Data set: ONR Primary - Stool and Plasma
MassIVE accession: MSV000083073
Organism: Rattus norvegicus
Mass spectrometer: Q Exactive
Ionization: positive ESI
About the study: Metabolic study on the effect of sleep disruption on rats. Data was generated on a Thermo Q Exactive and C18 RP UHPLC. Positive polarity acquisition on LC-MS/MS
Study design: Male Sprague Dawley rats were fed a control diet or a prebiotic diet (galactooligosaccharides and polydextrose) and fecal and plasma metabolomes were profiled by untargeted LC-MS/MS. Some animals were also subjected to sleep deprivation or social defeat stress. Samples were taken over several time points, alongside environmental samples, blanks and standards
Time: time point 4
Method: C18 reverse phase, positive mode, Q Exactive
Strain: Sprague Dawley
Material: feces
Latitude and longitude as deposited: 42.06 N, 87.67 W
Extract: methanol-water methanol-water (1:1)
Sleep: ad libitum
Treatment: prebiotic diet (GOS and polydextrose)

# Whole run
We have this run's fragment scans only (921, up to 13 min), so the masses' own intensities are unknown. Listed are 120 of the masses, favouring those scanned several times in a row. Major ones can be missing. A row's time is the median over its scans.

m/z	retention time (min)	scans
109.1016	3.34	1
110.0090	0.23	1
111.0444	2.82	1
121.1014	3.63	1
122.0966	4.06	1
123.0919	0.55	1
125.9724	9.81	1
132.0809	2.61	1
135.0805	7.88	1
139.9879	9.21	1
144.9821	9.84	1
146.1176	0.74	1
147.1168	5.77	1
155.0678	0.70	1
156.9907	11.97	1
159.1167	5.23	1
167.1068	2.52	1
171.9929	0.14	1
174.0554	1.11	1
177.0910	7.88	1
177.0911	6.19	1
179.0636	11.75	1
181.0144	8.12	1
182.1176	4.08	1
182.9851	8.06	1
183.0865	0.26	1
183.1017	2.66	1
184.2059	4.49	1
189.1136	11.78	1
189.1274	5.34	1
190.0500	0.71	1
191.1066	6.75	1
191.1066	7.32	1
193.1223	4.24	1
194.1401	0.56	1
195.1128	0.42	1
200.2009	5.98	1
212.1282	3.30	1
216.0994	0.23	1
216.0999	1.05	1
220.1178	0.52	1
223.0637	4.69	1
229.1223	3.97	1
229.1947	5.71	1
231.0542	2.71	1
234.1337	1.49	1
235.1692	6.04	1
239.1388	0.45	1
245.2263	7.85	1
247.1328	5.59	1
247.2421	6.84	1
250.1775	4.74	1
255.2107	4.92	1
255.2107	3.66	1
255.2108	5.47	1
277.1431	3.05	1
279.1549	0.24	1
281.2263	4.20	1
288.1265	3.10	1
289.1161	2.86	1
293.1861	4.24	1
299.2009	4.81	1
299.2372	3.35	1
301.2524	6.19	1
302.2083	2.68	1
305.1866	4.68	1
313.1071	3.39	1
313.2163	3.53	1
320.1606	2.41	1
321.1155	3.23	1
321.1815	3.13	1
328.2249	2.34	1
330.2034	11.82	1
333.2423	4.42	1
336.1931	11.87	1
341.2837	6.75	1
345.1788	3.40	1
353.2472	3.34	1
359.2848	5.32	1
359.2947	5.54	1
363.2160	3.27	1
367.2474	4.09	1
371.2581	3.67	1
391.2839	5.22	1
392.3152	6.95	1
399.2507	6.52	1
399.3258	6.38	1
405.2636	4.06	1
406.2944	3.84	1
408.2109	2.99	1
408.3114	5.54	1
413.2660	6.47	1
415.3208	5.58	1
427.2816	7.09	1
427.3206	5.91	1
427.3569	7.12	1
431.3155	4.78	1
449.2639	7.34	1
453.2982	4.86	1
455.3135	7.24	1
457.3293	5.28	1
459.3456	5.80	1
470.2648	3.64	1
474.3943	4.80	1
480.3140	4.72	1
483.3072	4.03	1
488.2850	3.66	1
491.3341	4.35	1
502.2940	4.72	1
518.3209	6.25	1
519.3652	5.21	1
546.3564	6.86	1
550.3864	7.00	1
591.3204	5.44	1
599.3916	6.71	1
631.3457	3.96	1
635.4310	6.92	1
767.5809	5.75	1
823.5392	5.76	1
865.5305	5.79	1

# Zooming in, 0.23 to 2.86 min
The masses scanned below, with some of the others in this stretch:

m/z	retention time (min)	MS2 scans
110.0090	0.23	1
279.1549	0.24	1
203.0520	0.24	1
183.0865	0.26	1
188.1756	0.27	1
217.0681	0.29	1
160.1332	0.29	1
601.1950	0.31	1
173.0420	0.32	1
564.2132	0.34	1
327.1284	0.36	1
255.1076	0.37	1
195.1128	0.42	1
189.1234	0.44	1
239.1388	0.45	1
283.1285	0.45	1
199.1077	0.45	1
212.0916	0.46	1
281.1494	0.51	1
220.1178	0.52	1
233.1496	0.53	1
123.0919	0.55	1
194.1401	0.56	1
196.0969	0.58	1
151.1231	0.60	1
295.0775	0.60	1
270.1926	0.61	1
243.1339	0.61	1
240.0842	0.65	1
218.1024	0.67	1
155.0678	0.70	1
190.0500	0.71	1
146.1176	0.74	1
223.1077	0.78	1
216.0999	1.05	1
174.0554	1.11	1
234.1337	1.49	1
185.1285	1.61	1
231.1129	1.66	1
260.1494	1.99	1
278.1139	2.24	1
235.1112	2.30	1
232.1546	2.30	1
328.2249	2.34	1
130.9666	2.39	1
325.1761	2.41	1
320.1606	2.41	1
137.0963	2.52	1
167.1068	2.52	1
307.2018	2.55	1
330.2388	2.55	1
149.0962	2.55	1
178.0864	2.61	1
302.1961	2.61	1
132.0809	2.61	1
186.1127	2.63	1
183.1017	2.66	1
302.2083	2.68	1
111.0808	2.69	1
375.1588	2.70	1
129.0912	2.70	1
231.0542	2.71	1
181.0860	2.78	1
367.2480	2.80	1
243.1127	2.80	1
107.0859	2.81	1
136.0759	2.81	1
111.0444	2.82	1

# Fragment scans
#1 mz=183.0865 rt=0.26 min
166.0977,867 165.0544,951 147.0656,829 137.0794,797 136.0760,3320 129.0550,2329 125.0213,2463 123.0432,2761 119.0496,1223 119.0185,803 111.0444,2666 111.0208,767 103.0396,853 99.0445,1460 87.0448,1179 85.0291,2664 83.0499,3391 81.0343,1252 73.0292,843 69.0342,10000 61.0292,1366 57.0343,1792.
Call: Neutral losses: 3 H2O to 129.0550. Fragments: 129.0550 C6H9O3+, 111.0444 C6H7O2+, 85.0291 C4H5O2+, 83.0499 C5H7O+, 69.0342 C4H5O+, 57.0343 C3H5O+. [M+H]+ of C6H14O6; a weak lead is Mannitol, OCC(O)C(O)C(O)C(O)CO or something close to it.

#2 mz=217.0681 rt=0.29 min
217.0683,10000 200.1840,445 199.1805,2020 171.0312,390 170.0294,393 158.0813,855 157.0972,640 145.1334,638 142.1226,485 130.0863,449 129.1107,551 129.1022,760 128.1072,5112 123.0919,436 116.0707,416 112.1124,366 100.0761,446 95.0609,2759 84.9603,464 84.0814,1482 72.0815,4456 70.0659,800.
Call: Small ions: 95.0609 C5H7N2+.

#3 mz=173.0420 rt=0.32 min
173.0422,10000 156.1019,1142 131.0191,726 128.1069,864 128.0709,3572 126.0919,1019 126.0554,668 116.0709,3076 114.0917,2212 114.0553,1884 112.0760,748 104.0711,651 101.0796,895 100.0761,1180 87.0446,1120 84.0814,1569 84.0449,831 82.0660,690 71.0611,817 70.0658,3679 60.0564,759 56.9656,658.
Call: Small ions: 87.0446 C4H7O2+.

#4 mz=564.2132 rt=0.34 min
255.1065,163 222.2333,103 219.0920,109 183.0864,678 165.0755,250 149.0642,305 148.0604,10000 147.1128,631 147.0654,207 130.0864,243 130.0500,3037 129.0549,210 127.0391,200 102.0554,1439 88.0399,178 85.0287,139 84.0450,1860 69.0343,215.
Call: Small ions: 147.1128 C6H15N2O2+, 130.0500 C5H8NO3+, 102.0554 C4H8NO2+, 84.0450 C4H6NO+. Ranked ion formulas (unconfirmed): C33H30N3O6+ 0.42.

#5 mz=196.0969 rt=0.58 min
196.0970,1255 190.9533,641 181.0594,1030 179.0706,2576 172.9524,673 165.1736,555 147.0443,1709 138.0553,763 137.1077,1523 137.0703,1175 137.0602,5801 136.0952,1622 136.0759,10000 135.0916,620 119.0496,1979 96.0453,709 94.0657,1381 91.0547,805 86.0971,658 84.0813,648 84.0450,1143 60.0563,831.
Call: Fragments: 179.0706 C10H11O3+, 137.0602 C8H9O2+, 136.0759 C8H10NO+, 119.0496 C8H7O+. Best structure, with high confidence: Tyrosine methyl ester, COC(=O)C(N)Cc1ccc(O)cc1 (C10H13NO3, [M+H]+). Likely class: Carboxylic acids and derivatives.
Structure candidates for C10H13NO3 [M+H]+, most likely first:
Tyrosine methyl ester, COC(=O)C(N)Cc1ccc(O)cc1 (91%)
not listed (9%)

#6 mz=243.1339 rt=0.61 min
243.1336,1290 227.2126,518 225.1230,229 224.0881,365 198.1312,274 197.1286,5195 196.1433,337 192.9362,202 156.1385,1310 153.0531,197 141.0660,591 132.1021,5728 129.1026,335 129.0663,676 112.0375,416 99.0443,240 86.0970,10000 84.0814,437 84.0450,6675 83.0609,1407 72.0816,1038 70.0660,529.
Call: Assigned product ions: 197.1286 C10H17N2O2+, 132.1021 C6H14NO2+, 129.0663 C5H9N2O2+, 86.0970 C5H12N+, 84.0450 C4H6NO+, 72.0816 C4H10N+. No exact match. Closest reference: Pyroglutamylvaline, CC(C)C(NC(=O)C1CCC(=O)N1)C(=O)O ([M+H]+ 229.1183), shifted by +14.0157 (+CH2). (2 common, 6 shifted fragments) Formula C11H18N2O4, [M+H]+. The scaffold is a hypothesis.

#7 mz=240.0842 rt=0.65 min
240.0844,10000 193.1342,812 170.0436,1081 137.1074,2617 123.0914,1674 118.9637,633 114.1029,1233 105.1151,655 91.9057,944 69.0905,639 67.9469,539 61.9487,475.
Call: The ion is C9H15NNaO5+. Another ion of the same compound would help confirm this.

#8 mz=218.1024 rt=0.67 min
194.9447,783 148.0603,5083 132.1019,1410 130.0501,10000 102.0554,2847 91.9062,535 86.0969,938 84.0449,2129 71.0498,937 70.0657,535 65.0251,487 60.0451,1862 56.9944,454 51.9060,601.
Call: Ion C9H16NO5+, likely [M+H]+ of C9H15NO5; structure open. Likely class: Carboxylic acids and derivatives.
Structure candidates for C9H15NO5 [M+H]+, most likely first:
2-(butanoylamino)pentanedioic acid, CCCC(=O)NC(CCC(=O)O)C(=O)O (42%)
not listed (58%)

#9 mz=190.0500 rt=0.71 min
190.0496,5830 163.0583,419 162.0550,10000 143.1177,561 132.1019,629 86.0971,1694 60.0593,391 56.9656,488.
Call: Ion C10H8NO3+, likely [M+H]+ of C10H7NO3; structure open. Likely class: Quinolines and derivatives.

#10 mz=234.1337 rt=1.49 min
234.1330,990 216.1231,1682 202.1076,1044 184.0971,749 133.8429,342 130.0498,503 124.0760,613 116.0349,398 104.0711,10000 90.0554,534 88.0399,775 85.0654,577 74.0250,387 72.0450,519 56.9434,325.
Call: Neutral losses: H2O to 216.1231, CH4O to 202.1076. Peaks explained: 216.1231 C10H18NO4+, 104.0711 C4H10NO2+. Tentatively Methyl pantothenate, COC(=O)CCNC(=O)C(O)C(C)(C)CO (C10H19NO5, [M+H]+). Likely class: Carboxylic acids and derivatives.
Structure candidates for C10H19NO5 [M+H]+, most likely first:
Methyl pantothenate, COC(=O)CCNC(=O)C(O)C(C)(C)CO (63%)
not listed (37%)

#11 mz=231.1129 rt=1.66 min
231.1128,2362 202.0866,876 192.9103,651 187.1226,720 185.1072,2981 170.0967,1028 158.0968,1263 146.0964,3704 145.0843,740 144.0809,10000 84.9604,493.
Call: Peaks explained: 185.1072 C12H13N2+, 146.0964 C10H12N+, 144.0809 C10H10N+. Ion C13H15N2O2+, likely [M+H]+ of C13H14N2O2; structure open.

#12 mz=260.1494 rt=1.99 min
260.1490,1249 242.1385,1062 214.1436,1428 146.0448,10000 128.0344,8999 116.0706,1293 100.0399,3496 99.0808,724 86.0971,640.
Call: Neutral losses: H2O to 242.1385, CH2O2 to 214.1436. Fragments: 242.1385 C12H20NO4+, 214.1436 C11H20NO3+, 146.0448 C5H8NO4+, 128.0344 C5H6NO3+, 116.0706 C5H10NO2+, 100.0399 C4H6NO2+. Ion C12H22NO5+, likely [M+H]+ of C12H21NO5; structure open. Likely class: Carboxylic acids and derivatives.

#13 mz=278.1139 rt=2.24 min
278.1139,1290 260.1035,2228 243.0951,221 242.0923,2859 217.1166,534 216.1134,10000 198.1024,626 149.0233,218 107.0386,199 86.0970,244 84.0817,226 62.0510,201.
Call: Neutral losses: H2O to 260.1035, 2 H2O to 242.0923. Assigned product ions: 242.0923 C13H12N3O2+, 216.1134 C12H14N3O+. Ion C13H16N3O4+, likely [M+H]+ of C13H15N3O4; structure open.

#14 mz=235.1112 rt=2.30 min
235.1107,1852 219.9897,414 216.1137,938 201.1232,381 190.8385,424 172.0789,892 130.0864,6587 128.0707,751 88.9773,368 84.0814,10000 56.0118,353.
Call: Assigned ions: 172.0789 C8H14NOS+, 130.0864 C6H12NO2+, 128.0707 C6H10NO2+, 84.0814 C5H10N+. Ion C9H19N2O3S+, likely [M+H]+ of C9H18N2O3S; structure open. Likely class: Carboxylic acids and derivatives.

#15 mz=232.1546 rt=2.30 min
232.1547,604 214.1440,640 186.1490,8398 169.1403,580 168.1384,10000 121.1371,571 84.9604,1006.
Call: Assigned product ions: 186.1490 C10H20NO2+, 168.1384 C10H18NO+. The ion is C11H22NO4+. Likely class: Carboxylic acids and derivatives.

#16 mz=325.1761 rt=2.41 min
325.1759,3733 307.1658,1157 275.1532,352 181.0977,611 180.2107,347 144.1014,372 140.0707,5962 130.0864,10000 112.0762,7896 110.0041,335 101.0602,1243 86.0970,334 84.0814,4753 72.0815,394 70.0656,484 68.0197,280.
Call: Fragment formulas: 140.0707 C7H10NO2+, 130.0864 C6H12NO2+, 112.0762 C6H10NO+, 84.0814 C5H10N+. Ion formula probably C16H25N2O5+.

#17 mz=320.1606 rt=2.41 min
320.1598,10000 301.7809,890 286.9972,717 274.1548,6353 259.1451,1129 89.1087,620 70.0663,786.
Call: Neutral losses: CH2O2 to 274.1548. Ion formula probably C16H22N3O4+. A better scan would help confirm this.

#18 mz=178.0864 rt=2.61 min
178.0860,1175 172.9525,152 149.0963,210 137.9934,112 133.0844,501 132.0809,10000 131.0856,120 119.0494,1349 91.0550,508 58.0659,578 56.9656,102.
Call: Peaks explained: 132.0809 C9H10N+, 119.0494 C8H7O+, 58.0659 C3H8N+. Ion C10H12NO2+, likely [M+H]+ of C10H11NO2; structure open.
Structure candidates for C10H11NO2 [M+H]+, most likely first:
1,2,3,4-Tetrahydroisoquinoline-3-carboxylic acid, O=C(O)C1Cc2ccccc2CN1 (12%)
O=C(O)C1NCCc2ccccc21 (3%)
not listed (85%)

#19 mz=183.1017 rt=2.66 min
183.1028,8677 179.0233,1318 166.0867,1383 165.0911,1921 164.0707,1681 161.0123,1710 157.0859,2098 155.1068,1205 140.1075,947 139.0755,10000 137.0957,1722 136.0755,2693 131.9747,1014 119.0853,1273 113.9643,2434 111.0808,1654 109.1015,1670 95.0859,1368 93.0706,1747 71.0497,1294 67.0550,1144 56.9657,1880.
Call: Assigned product ions: 165.0911 C10H13O2+, 157.0859 C8H13O3+, 139.0755 C8H11O2+, 93.0706 C7H9+. The ion is C10H15O3+.
Structure candidates for C10H14O3 [M+H]+, most likely first:
3-[(3R,5R)-3,5-dimethyl-6-oxooxan-2-ylidene]propanal, CC1CC(C)C(=CCC=O)OC1=O (4%)
2-hydroxy-4-methyl-2,3,4,6,7,8-hexahydrochromen-5-one, CC1CC(O)OC2=C1C(=O)CCC2 (4%)
4-deoxy-8R-hydroxyphomapyrone C, Cc1ccc(C(C)C(C)O)oc1=O (3%)
not listed (89%)

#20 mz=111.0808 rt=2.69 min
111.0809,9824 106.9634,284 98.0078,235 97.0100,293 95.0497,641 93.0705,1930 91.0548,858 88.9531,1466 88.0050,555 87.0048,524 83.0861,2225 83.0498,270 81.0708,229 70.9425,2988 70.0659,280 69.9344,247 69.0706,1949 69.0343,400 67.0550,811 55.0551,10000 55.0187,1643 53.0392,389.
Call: Peaks explained: 93.0705 C7H9+, 83.0861 C6H11+, 69.0706 C5H9+, 55.0551 C4H7+. The ion is C7H11O+.

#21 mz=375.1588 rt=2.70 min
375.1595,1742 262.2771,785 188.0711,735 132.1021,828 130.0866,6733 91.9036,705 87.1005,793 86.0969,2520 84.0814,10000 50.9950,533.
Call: Ion formula probably C16H27N2O6S+. Another ion of the same compound would help confirm this.

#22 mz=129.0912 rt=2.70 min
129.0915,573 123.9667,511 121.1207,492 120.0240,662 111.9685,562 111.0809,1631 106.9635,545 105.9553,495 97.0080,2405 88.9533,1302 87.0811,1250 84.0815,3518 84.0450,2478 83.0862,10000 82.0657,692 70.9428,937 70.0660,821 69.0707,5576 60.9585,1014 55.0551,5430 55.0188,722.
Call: Neutral losses: H2O to 111.0809, C2H2O to 87.0811, CH2O2 to 83.0862, C2H4O2 to 69.0707. Small ions: 111.0809 C7H11O+, 87.0811 C5H11O+, 84.0815 C5H10N+, 84.0450 C4H6NO+, 83.0862 C6H11+.

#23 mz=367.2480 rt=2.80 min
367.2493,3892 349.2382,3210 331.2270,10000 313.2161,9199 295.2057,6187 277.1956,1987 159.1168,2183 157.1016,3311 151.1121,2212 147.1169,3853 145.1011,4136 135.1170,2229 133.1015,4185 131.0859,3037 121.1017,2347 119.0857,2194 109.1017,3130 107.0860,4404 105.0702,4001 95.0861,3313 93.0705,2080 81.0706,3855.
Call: Fragments: 331.2270 C21H31O3+, 313.2161 C21H29O2+. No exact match. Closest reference: Ciprostene, CCCCCC(O)C=CC1C(O)CC2(C)CC(=CCCCC(=O)O)CC12 ([M+H]+ 365.2686), shifted by +1.9793 (+O -CH2). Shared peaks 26, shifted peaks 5. So [M+H]+ of C21H34O5. Treat the relationship as a lead only.

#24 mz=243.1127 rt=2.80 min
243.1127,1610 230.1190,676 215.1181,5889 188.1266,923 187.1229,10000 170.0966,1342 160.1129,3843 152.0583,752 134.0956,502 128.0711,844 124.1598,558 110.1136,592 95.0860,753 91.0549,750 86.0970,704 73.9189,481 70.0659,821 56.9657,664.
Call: Assigned product ions: 215.1181 C13H15N2O+, 187.1229 C12H15N2+, 170.0966 C12H12N+, 160.1129 C11H14N+. The ion is C14H15N2O2+.

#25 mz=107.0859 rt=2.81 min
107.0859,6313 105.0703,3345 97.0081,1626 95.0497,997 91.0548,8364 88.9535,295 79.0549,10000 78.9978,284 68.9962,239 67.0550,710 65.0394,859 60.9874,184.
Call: The ion is C8H11+.
Structure candidates for C8H12O [M+H-H2O]+, most likely first:
2,5-dimethylcyclohexa-2,4-dien-1-ol, CC1=CC=C(C)C(O)C1 (7%)
1,5-dimethylcyclohexa-2,4-dien-1-ol, CC1=CC=CC(C)(O)C1 (6%)
1,4-dimethylcyclohexa-2,4-dien-1-ol, CC1=CCC(C)(O)C=C1 (5%)
not listed (82%)

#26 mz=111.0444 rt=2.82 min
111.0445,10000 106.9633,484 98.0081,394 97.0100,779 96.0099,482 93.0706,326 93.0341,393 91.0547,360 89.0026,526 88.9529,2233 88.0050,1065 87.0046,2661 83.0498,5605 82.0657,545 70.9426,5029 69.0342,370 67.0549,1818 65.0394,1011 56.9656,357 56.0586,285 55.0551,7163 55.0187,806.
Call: Peaks explained: 83.0498 C5H7O+, 67.0549 C5H7+, 65.0394 C5H5+, 55.0551 C4H7+. The ion is C6H7O2+.

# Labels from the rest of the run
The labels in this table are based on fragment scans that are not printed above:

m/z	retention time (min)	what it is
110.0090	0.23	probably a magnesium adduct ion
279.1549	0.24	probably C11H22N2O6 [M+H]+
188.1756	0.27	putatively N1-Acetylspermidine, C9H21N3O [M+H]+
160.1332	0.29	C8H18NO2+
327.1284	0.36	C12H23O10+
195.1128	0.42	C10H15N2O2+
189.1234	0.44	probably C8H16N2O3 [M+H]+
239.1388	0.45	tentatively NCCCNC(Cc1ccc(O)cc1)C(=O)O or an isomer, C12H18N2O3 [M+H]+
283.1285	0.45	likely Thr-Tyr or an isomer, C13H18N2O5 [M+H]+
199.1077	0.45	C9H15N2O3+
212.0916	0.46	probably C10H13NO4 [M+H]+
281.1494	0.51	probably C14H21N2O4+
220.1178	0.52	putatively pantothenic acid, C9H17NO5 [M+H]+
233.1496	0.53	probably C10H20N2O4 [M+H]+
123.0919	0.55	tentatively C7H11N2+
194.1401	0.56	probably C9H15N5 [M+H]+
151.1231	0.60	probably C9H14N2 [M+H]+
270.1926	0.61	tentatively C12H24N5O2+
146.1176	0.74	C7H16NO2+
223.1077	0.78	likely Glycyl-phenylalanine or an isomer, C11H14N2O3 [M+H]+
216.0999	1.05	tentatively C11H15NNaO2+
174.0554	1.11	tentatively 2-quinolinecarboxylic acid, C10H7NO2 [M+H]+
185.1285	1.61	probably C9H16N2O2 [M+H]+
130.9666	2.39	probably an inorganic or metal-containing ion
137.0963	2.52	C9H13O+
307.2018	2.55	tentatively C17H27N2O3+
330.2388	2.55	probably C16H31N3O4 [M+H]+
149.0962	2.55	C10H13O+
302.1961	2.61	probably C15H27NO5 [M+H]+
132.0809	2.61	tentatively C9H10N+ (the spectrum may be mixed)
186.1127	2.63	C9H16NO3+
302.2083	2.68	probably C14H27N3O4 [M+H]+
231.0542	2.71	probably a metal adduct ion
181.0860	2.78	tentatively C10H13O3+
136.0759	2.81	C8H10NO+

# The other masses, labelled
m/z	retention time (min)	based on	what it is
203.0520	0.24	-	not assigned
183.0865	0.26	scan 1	tentatively Mannitol or an isomer, C6H14O6 [M+H]+
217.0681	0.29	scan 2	not assigned
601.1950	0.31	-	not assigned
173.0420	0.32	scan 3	not assigned
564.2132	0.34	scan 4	not assigned
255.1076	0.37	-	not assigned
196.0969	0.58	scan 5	Tyrosine methyl ester, C10H13NO3 [M+H]+
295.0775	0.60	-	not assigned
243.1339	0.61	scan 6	probably C11H18N2O4 [M+H]+
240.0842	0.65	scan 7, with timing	probably [M+Na]+ of the molecule that gives 218.1024 (C9H15NO5)
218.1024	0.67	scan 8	probably C9H15NO5 [M+H]+
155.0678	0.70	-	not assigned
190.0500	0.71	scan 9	probably C10H7NO3 [M+H]+
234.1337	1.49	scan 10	tentatively Methyl pantothenate, C10H19NO5 [M+H]+
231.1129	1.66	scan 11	probably C13H14N2O2 [M+H]+
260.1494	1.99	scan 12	probably C12H21NO5 [M+H]+
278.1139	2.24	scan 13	probably C13H15N3O4 [M+H]+
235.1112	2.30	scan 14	probably C9H18N2O3S [M+H]+
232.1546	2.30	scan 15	C11H22NO4+
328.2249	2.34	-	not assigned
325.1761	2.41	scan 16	tentatively C16H25N2O5+
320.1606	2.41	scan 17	tentatively C16H22N3O4+
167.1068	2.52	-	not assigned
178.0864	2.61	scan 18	probably C10H11NO2 [M+H]+
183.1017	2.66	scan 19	C10H15O3+
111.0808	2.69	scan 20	C7H11O+
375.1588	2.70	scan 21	tentatively C16H27N2O6S+
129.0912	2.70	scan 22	not assigned
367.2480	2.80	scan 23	probably C21H34O5 [M+H]+
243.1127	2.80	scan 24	C14H15N2O2+
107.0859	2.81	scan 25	C8H11+
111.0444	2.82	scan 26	C6H7O2+

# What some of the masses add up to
- At 0.67 min, 2 masses probably come from one molecule, C9H15NO5: 218.1024 [M+H]+ and 240.0842 [M+Na]+.